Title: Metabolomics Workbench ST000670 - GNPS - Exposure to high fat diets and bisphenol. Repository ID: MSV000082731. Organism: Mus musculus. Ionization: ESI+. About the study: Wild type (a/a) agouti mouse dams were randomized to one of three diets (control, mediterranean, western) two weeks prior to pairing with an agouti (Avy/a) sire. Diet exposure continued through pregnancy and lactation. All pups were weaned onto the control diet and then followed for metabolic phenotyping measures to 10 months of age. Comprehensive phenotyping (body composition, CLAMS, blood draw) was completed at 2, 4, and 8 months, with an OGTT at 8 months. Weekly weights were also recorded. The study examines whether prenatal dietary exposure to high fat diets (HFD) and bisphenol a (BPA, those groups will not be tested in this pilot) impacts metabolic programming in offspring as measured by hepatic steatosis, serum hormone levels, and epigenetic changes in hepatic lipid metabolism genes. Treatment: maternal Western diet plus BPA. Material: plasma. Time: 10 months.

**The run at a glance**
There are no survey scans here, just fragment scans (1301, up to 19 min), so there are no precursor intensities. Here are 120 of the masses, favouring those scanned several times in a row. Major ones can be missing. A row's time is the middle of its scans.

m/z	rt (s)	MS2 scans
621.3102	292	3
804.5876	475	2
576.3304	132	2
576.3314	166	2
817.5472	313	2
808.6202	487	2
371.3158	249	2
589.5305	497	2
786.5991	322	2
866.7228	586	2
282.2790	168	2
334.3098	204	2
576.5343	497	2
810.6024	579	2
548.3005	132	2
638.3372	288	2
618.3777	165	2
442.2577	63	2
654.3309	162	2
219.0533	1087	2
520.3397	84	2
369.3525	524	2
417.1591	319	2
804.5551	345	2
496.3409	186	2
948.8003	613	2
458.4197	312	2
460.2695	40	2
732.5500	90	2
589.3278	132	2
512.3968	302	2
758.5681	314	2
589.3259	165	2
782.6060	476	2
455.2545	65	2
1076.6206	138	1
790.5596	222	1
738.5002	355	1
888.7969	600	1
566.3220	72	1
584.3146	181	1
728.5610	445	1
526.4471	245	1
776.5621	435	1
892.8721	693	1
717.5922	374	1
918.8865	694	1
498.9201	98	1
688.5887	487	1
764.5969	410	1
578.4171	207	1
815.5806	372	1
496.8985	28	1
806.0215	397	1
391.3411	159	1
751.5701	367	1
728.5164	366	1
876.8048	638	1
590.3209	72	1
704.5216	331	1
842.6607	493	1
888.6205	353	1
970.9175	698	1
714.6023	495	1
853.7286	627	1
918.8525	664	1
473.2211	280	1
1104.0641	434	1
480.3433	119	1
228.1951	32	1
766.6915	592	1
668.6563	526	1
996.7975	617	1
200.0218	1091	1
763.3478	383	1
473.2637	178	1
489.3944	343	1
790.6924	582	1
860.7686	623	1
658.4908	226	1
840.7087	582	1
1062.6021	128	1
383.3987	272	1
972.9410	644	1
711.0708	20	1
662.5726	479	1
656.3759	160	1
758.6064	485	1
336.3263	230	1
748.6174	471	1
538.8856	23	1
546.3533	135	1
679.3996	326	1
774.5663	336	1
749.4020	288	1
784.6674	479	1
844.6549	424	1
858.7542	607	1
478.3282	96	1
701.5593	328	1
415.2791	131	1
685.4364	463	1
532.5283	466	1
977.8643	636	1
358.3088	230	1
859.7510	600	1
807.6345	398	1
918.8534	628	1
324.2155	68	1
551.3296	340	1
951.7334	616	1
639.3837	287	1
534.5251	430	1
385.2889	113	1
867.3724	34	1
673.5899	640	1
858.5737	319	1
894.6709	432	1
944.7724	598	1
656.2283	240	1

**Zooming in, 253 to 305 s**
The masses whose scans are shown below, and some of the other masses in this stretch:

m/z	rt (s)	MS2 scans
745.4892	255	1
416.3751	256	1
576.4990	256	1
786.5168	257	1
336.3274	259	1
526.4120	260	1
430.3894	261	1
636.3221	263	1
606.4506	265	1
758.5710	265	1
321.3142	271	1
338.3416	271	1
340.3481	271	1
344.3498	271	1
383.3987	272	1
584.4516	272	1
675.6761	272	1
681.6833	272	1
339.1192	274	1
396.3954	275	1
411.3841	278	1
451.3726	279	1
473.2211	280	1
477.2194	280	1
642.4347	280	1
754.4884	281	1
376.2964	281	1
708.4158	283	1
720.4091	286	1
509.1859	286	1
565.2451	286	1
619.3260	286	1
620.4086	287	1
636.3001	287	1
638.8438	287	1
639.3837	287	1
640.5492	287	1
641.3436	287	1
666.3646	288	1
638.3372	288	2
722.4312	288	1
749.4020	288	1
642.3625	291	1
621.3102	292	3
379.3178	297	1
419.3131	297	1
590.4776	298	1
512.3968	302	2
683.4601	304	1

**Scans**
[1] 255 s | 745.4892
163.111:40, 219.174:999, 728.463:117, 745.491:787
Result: Tentatively CC(C)(C)c1cc(Cn2c(=O)n(Cc3cc(C(C)(C)C)c(O)c(C(C)(C)C)c3)c(=O)n(Cc3cc(C(C)(C)C)c(O)c(C(C)(C)C)c3)c2=O)ccc1O (C44H61N3O6, [M+NH4]+).
Fragment ions:
  745.491 = precursor
  728.463 = C44H62N3O6+ loss of NH3
  219.174 = C15H23O+
  163.111 = C11H15O+
Ranked candidates for C44H61N3O6 [M+NH4]+:
  67% CC(C)(C)c1cc(Cn2c(=O)n(Cc3cc(C(C)(C)C)c(O)c(C(C)(C)C)c3)c(=O)n(Cc3cc(C(C)(C)C)c(O)c(C(C)(C)C)c3)c2=O)ccc1O
  33% other

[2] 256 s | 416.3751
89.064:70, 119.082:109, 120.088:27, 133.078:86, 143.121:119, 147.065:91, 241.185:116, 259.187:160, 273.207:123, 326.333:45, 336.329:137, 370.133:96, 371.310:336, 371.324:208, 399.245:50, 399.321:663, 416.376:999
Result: Tentative composition C24H50NO4+. This scan alone may not settle the call.

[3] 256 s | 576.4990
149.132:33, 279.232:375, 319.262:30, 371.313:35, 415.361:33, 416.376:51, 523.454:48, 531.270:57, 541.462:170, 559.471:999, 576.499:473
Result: Likely formula C36H62O4 ([M+NH4]+, ion C36H66NO4+).
Fragment ions:
  576.499 = precursor
  559.471 = C36H63O4+ loss of NH3
  541.462 = C36H61O3+ loss of H2O + NH3
  523.454 = C36H59O2+ loss of 2 H2O + NH3
  416.376 = C24H50NO4+
  279.232 = C18H31O2+

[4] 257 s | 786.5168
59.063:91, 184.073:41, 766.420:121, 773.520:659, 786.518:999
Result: Tentative composition C46H68N5O6+. This ion alone may not settle the call.

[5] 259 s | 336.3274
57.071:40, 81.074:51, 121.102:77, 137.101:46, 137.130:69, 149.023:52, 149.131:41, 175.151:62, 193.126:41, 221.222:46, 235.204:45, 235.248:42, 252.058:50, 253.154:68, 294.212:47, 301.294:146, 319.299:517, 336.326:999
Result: Tentative composition C22H42NO+.
Fragment ions:
  336.326 = precursor
  319.299 = C22H39O+ loss of NH3
  235.204 = C16H27O+
  121.102 = C9H13+

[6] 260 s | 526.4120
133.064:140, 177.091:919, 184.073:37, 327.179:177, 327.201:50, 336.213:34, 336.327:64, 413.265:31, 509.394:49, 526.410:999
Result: Ranked ion formulas (unconfirmed): C30H56NO6+, score 0.52. If C30H56NO6+: fragments: 336.327 C22H42NO+, 327.179 C17H27O6+, 177.091 C11H13O2+, 133.064 C9H9O+.

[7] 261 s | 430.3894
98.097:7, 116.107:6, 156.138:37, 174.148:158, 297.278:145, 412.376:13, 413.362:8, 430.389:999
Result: The ion is C25H52NO4+.
Fragment ions:
  430.389 = precursor
  413.362 = C25H49O4+ loss of NH3
  412.376 = C25H50NO3+ loss of H2O
  297.278 = C19H37O2+
  174.148 = C9H20NO2+
  156.138 = C9H18NO+
  98.097 = C6H12N+

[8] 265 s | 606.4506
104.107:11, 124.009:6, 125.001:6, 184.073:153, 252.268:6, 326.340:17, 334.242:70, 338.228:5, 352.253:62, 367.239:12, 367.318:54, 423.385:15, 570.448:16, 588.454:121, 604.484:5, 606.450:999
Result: [M+H]+ of LPC 24:1, C32H64NO7P (rule-based lipid annotation).
Fragment ions:
  606.450 = precursor
  423.385 = C27H51O3+
  326.340 = C21H44NO+
  184.073 = C5H15NO4P+
  104.107 = C5H14NO+

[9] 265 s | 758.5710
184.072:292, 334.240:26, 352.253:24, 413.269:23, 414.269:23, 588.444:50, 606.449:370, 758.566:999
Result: phosphatidylcholine; PC 34:2; C42H80NO8P; [M+H]+.
Fragment ions:
  758.566 = precursor
  606.449 = C32H65NO7P+
  334.240 = C20H32NO3+
  184.072 = C5H15NO4P+

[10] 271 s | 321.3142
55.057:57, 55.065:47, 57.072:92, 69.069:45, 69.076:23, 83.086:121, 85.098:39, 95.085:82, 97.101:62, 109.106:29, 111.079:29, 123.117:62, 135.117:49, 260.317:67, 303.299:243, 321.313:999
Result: Tentative composition C22H41O+. This scan alone may not settle the call.

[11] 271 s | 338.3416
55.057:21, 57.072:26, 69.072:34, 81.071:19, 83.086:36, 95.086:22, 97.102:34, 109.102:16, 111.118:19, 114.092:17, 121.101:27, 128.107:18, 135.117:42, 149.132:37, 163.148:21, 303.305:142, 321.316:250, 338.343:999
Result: The ion is C22H44NO+.
Fragment ions:
  338.343 = precursor
  321.316 = C22H41O+ loss of NH3
  303.305 = C22H39+ loss of H2O + NH3
  163.148 = C12H19+
  149.132 = C11H17+
  135.117 = C10H15+
  128.107 = C7H14NO+
  121.101 = C9H13+
  114.092 = C6H12NO+
  111.118 = C8H15+
  109.102 = C8H13+
  97.102 = C7H13+
  95.086 = C7H11+
  83.086 = C6H11+

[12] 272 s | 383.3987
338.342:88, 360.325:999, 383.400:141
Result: Tentative composition C24H51N2O+. This scan alone may not settle the call. Some main peaks are unassigned, so the spectrum may be mixed.

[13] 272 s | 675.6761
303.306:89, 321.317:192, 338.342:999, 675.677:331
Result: The ion is C44H87N2O2+.
Fragment ions:
  675.677 = precursor
  338.342 = C22H44NO+
  321.317 = C22H41O+
  303.306 = C22H39+

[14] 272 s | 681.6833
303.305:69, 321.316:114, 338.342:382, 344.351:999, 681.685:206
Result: Ranked ion formulas (unconfirmed): C43H89N2O3+, score 0.42.

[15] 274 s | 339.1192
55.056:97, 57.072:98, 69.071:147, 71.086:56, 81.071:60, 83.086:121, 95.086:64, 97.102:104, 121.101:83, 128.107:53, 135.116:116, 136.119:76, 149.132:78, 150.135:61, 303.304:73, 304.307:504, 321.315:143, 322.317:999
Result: Fragments with one fitting formula: 97.102 C7H13+, 95.086 C7H11+, 83.086 C6H11+, 81.071 C6H9+, 71.086 C5H11+.

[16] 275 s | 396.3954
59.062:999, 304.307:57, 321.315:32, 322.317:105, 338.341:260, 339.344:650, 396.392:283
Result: Tentative composition C24H50N3O+. This ion alone may not settle the call. Some main peaks are unassigned, so the spectrum may be mixed.

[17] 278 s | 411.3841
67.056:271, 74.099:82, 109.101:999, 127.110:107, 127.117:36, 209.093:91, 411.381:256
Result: The ion is C26H51O3+. This scan alone may not settle the call.
Fragment ions:
  411.381 = precursor
  109.101 = C8H13+

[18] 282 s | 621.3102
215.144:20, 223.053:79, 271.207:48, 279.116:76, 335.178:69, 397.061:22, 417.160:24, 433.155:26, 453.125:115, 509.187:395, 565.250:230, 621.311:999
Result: Likely formula C33H50O7P2 ([M+H]+, ion C33H51O7P2+).
Fragment ions:
  621.311 = precursor
  565.250 = C29H43O7P2+ loss of C4H8
  509.187 = C25H35O7P2+
  453.125 = C21H27O7P2+
  433.155 = C19H31O7P2+
  417.160 = C19H31O6P2+
  397.061 = C17H19O7P2+
  271.207 = C19H27O+
  223.053 = C11H12O3P+
  215.144 = C15H19O+

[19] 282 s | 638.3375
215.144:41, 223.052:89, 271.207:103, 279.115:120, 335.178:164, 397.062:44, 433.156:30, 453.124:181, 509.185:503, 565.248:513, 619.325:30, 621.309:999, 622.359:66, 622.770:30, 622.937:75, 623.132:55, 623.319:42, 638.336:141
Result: Comes out with scan 18, and together they fit one molecule, C33H50O7P2, as [M+H]+ there and [M+NH4]+ here. So this ion is probably C33H54NO7P2+.
Fragment ions:
  638.336 = precursor
  621.309 = C33H51O7P2+ loss of NH3
  565.248 = C29H43O7P2+ loss of C4H11N
  509.185 = C25H35O7P2+
  453.124 = C21H27O7P2+
  397.062 = C17H19O7P2+
  271.207 = C19H27O+
  223.052 = C11H12O3P+
  215.144 = C15H19O+
Ranked candidates for C33H50O7P2 [M+NH4]+:
  39% CC(C)(C)c1ccc(OP2OCC3(CO2)COP(=O)(Oc2ccc(C(C)(C)C)cc2C(C)(C)C)OC3)c(C(C)(C)C)c1
  61% other

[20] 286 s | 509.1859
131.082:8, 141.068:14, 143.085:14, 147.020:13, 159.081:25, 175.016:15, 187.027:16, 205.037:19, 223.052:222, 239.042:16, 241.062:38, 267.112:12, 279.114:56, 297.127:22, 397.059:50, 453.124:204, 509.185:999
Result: Likely metal adduct ion.

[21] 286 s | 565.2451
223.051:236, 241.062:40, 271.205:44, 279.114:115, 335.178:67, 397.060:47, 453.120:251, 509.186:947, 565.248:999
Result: Tentative composition C29H43O7P2+.
Fragment ions:
  565.248 = precursor
  509.186 = C25H35O7P2+ loss of C4H8
  453.120 = C21H27O7P2+
  397.060 = C17H19O7P2+
  271.205 = C19H27O+
  241.062 = C11H14O4P+

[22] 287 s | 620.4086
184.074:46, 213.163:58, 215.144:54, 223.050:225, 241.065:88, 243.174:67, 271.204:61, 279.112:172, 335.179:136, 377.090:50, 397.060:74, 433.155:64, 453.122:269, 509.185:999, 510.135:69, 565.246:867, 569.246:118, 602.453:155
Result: Tentative composition C28H62NO11S+. This spectrum alone may not be enough to confirm it. Some main peaks are unassigned, so the spectrum may be mixed.

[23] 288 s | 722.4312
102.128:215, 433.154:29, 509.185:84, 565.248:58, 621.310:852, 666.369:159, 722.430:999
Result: Losses from the precursor: C4H8 to 666.369. Fragments with one fitting formula: 102.128 C6H16N+.

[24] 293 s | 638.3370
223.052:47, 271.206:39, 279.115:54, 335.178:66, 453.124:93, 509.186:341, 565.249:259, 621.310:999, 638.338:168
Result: Appears at about the same time as scan 18, and together they fit one molecule, C33H50O7P2, as [M+H]+ there and [M+NH4]+ here. The ion is then C33H54NO7P2+.
Fragment ions:
  638.338 = precursor
  621.310 = C33H51O7P2+ loss of NH3
  565.249 = C29H43O7P2+ loss of C4H11N
  509.186 = C25H35O7P2+
  453.124 = C21H27O7P2+
  223.052 = C11H12O3P+
Ranked candidates for C33H50O7P2 [M+NH4]+:
  39% CC(C)(C)c1ccc(OP2OCC3(CO2)COP(=O)(Oc2ccc(C(C)(C)C)cc2C(C)(C)C)OC3)c(C(C)(C)C)c1
  61% other

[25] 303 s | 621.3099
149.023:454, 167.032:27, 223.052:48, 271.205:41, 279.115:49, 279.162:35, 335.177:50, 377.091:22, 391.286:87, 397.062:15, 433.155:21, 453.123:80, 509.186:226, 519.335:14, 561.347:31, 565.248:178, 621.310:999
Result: Likely formula C33H50O7P2 ([M+H]+, ion C33H51O7P2+). This scan alone may not settle the call.
Fragment ions:
  621.310 = precursor
  565.248 = C29H43O7P2+ loss of C4H8
  509.186 = C25H35O7P2+
  453.123 = C21H27O7P2+
  433.155 = C19H31O7P2+
  391.286 = C24H39O4+
  377.091 = C15H23O7P2+
  279.115 = C15H20O3P+
  271.205 = C19H27O+
  223.052 = C11H12O3P+
  149.023 = C8H5O3+
Ranked candidates for C33H50O7P2 [M+H]+:
  29% CC(C)(C)c1ccc(OP2OCC3(CO2)COP(=O)(Oc2ccc(C(C)(C)C)cc2C(C)(C)C)OC3)c(C(C)(C)C)c1
  3% CC(C)(C)c1ccc(OP2(=O)OCC3(CO2)COP(=O)(c2ccc(C(C)(C)C)cc2C(C)(C)C)OC3)c(C(C)(C)C)c1 (in silico)
  68% other

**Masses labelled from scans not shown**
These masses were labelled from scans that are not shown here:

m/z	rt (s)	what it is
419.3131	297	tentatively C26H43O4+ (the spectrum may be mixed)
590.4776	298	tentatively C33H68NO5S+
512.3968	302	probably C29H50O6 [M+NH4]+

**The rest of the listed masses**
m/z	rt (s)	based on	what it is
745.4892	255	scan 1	tentatively CC(C)(C)c1cc(Cn2c(=O)n(Cc3cc(C(C)(C)C)c(O)c(C(C)(C)C)c3)c(=O)n(Cc3cc(C(C)(C)C)c(O)c(C(C)(C)C)c3)c2=O)ccc1O, C44H61N3O6 [M+NH4]+, usually a lab contaminant
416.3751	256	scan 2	tentatively C24H50NO4+
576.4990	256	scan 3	probably C36H62O4 [M+NH4]+
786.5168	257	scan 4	tentatively C46H68N5O6+
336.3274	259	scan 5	tentatively C22H42NO+
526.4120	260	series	likely an ethoxylated polymer, one of a series with steps of C2H4O
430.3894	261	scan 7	C25H52NO4+
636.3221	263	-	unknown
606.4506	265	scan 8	LPC 24:1, C32H64NO7P [M+H]+
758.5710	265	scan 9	PC 34:2, C42H80NO8P [M+H]+
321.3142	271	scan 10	tentatively C22H41O+
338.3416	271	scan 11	C22H44NO+
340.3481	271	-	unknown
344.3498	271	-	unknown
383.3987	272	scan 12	tentatively C24H51N2O+ (the spectrum may be mixed)
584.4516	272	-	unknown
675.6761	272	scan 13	C44H87N2O2+
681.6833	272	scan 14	unknown
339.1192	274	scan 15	unknown
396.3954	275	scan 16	tentatively C24H50N3O+ (the spectrum may be mixed)
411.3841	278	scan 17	probably C26H51O3+
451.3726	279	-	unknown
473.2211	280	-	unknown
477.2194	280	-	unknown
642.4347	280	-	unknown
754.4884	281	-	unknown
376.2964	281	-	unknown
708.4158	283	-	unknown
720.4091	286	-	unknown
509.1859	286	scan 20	probably a metal adduct ion
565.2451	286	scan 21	tentatively C29H43O7P2+
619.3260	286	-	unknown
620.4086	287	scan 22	tentatively C28H62NO11S+ (the spectrum may be mixed)
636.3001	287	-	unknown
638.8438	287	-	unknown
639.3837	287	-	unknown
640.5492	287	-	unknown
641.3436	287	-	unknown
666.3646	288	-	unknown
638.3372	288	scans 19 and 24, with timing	probably [M+NH4]+ of the molecule that gives 621.3102 (C33H50O7P2)
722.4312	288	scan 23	unknown
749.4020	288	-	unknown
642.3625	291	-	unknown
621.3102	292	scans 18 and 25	probably C33H50O7P2 [M+H]+
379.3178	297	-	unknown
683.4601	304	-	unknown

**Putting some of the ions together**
- At 292 s, 2 masses probably come from one molecule, C33H50O7P2: 621.3102 [M+H]+ and 638.3372 [M+NH4]+.